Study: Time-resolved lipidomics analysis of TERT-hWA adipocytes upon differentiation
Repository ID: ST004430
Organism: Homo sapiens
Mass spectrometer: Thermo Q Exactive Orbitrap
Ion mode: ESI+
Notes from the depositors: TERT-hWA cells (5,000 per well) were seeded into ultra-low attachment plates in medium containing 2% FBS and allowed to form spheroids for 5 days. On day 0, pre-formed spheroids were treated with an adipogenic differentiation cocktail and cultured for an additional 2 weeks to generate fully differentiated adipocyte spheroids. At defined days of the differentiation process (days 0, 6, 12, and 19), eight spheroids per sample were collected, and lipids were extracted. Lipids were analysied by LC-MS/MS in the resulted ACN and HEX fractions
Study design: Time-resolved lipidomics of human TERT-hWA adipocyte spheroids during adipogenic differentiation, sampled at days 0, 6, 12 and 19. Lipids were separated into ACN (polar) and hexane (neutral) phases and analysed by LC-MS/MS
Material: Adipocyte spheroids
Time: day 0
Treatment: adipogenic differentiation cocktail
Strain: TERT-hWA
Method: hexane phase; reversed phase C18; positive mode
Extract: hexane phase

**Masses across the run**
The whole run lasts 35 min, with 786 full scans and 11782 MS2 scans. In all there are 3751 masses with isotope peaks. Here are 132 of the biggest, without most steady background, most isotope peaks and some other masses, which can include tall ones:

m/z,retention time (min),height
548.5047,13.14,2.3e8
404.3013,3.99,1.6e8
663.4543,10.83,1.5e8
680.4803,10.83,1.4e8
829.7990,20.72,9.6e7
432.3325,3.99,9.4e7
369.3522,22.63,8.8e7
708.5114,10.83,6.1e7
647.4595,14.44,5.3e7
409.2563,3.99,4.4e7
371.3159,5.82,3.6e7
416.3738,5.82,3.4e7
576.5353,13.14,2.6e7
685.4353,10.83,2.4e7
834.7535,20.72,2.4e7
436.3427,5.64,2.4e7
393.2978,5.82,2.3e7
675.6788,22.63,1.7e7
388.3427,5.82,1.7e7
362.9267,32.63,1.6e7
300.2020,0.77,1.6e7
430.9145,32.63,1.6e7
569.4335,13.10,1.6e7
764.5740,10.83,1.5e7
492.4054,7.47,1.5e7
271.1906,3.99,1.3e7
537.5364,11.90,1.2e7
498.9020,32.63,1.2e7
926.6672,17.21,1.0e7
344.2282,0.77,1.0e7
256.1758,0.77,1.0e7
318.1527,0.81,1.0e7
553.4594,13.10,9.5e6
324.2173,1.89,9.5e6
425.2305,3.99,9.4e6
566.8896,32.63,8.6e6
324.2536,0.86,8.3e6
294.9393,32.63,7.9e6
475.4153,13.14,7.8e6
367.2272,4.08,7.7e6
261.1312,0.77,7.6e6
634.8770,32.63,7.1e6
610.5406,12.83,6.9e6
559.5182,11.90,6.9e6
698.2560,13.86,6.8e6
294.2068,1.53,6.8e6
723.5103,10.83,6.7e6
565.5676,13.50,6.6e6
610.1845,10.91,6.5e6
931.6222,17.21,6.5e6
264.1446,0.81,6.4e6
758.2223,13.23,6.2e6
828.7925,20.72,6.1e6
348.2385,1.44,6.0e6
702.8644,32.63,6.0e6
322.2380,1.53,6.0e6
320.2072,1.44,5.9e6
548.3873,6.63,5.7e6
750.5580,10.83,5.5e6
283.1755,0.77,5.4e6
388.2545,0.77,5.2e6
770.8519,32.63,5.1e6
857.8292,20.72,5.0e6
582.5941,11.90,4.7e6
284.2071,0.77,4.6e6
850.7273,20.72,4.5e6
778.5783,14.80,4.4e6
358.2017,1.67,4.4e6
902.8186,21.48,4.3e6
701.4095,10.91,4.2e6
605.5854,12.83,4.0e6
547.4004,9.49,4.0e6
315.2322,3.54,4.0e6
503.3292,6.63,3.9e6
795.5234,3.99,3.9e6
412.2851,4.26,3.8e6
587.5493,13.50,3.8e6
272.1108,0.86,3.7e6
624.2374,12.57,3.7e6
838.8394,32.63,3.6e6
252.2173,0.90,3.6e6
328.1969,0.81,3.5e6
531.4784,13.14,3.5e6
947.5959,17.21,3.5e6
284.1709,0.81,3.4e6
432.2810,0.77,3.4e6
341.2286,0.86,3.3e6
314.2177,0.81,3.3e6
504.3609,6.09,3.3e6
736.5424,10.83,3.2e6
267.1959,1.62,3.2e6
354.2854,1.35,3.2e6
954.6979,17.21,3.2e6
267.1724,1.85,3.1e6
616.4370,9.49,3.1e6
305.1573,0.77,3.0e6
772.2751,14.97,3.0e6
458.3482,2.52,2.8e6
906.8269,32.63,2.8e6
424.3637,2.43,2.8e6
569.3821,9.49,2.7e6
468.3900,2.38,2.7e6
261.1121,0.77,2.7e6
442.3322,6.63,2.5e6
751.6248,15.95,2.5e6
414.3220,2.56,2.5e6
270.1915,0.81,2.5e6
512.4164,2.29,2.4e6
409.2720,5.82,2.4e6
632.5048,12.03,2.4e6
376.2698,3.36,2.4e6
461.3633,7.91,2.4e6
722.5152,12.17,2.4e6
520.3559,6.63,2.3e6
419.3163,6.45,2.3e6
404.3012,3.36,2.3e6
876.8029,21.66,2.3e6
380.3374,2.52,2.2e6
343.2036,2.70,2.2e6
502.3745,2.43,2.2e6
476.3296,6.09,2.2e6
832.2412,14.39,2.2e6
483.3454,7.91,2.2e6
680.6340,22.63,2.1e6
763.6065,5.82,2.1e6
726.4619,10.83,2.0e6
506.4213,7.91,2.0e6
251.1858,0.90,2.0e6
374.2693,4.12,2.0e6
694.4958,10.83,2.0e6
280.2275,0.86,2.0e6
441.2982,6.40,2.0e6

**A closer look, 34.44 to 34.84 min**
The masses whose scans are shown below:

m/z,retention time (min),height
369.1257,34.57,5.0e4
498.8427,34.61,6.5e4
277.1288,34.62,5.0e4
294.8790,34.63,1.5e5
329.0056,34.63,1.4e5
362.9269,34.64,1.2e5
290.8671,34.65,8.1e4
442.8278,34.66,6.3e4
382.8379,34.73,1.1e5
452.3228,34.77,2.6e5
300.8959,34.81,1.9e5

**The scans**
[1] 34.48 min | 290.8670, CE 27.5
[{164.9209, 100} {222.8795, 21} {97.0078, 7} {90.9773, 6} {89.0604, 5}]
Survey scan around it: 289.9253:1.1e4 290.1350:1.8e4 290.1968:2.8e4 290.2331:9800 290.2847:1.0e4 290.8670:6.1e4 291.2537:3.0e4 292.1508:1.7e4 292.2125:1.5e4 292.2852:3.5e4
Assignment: Likely inorganic or metal-containing ion. Estimated probability 0.80.

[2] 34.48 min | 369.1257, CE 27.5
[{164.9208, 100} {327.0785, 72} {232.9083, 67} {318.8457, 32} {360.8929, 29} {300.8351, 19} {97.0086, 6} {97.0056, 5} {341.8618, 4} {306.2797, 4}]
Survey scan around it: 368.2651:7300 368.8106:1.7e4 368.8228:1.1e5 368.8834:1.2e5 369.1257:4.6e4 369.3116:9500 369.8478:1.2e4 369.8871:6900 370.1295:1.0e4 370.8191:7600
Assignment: The ion is C21H22O4P+. A better scan would help confirm this. Some main peaks are unassigned, so the spectrum may be mixed. The spectrum may be mixed.

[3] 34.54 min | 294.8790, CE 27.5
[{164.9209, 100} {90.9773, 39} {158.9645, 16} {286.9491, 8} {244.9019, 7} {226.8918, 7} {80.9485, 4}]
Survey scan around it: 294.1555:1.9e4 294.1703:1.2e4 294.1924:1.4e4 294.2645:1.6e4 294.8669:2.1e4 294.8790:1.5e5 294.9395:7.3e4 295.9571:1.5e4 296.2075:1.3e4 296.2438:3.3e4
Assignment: Likely inorganic or metal-containing ion. Estimated probability 0.80.

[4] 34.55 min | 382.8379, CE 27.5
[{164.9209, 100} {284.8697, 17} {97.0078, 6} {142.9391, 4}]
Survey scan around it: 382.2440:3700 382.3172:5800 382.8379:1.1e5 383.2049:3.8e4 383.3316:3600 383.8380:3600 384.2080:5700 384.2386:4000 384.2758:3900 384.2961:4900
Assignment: Likely inorganic or metal-containing ion. Estimated probability 0.80.

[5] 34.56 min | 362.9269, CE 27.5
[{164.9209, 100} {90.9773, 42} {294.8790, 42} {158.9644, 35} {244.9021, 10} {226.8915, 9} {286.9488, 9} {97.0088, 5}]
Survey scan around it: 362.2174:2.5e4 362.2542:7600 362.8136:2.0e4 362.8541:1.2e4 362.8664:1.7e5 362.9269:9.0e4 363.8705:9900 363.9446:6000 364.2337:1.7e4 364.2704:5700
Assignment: Likely salt cluster ion. Estimated probability 0.80. The spectrum may be mixed.

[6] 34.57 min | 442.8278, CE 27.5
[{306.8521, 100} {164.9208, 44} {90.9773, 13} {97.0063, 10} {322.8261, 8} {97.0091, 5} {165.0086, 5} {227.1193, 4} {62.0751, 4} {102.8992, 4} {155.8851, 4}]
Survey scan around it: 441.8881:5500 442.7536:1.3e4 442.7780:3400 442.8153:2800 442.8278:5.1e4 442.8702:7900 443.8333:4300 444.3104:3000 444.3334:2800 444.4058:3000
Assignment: Likely inorganic or metal-containing ion. Estimated probability 0.80.

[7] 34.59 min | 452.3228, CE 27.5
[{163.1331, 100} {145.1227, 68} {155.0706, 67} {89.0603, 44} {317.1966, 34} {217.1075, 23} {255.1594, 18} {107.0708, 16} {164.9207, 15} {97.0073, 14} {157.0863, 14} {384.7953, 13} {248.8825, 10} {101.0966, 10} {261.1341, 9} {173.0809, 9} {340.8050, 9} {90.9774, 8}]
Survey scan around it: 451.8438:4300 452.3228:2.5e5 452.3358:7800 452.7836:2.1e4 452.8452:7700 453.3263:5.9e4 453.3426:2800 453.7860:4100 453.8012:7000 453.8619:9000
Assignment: Tentatively Bis[2-(2-butoxyethoxy)ethyl] hexandioate, CCCCOCCOCCOC(=O)CCCCC(=O)OCCOCCOCCCC (C22H42O8, [M+NH4]+). Estimated probability 0.69.
Possible structures for C22H42O8 [M+NH4]+ (probability):
69% Bis[2-(2-butoxyethoxy)ethyl] hexandioate, CCCCOCCOCCOC(=O)CCCCC(=O)OCCOCCOCCCC
31% none of these
Annotated peaks:
89.0603: C4H9O2+
101.0966: C6H13O+
107.0708: C4H11O3+
145.1227: C8H17O2+
155.0706: C8H11O3+
157.0863: C8H13O3+
163.1331: C8H19O3+
173.0809: C8H13O4+
217.1075: C10H17O5+

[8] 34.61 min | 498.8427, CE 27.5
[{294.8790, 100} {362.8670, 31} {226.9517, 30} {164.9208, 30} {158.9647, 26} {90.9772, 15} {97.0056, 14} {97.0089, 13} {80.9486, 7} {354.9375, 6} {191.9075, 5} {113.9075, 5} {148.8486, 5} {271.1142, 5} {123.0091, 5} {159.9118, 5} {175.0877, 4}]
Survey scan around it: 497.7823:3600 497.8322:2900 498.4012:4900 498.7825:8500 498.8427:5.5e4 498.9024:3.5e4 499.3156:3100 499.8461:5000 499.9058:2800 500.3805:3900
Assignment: Likely inorganic or metal-containing ion. Estimated probability 0.80.

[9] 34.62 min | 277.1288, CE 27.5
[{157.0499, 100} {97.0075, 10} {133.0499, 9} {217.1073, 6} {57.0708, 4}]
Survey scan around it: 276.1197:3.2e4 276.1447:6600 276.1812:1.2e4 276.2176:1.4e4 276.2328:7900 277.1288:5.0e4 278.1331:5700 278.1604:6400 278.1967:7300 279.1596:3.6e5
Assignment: Likely Triethyl citrate, CCOC(=O)CC(O)(CC(=O)OCC)C(=O)OCC (C12H20O7, [M+H]+). Estimated probability 0.85. Class: Carboxylic acids and derivatives.
Possible structures for C12H20O7 [M+H]+ (probability):
85% Triethyl citrate, CCOC(=O)CC(O)(CC(=O)OCC)C(=O)OCC
15% none of these
Annotated peaks:
57.0708: C4H9+
133.0499: C5H9O4+
157.0499: C7H9O4+
217.1073: C10H17O5+ (C2H4O2 lost)

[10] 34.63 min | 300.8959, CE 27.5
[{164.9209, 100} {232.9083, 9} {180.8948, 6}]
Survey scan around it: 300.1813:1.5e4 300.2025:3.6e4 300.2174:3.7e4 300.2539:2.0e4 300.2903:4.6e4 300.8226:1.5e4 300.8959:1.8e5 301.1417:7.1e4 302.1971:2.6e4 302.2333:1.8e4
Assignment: Likely inorganic or metal-containing ion. Estimated probability 0.80.

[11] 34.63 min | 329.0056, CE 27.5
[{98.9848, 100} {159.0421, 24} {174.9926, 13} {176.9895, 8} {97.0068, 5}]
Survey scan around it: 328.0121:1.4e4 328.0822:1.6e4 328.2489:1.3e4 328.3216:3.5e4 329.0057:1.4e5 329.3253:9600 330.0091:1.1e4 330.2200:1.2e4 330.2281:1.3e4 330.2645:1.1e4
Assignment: Tentative composition C9H19Cl3O4P+. The selected precursor is its M+2 isotope peak.

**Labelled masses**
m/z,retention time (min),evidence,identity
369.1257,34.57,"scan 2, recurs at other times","probably C21H22O4P+ (the spectrum may be mixed) (perhaps background, or a peak's tail)"
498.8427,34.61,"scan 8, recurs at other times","probably an inorganic or metal-containing ion (perhaps background, or a peak's tail)"
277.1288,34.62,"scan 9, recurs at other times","likely Triethyl citrate, C12H20O7 [M+H]+, usually a lab contaminant (perhaps background, or a peak's tail)"
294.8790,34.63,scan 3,probably an inorganic or metal-containing ion
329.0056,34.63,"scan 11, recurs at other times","perhaps an isotope peak of C9H19Cl3O4P+ (perhaps background, or a peak's tail)"
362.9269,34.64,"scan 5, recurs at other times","probably a salt cluster ion (perhaps background, or a peak's tail)"
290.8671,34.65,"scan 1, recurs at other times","probably an inorganic or metal-containing ion (perhaps background, or a peak's tail)"
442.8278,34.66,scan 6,probably an inorganic or metal-containing ion
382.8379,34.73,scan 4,probably an inorganic or metal-containing ion
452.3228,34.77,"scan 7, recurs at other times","tentatively Bis[2-(2-butoxyethoxy)ethyl] hexandioate, C22H42O8 [M+NH4]+, usually a lab contaminant (perhaps background, or a peak's tail)"
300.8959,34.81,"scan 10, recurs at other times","probably an inorganic or metal-containing ion (perhaps background, or a peak's tail)"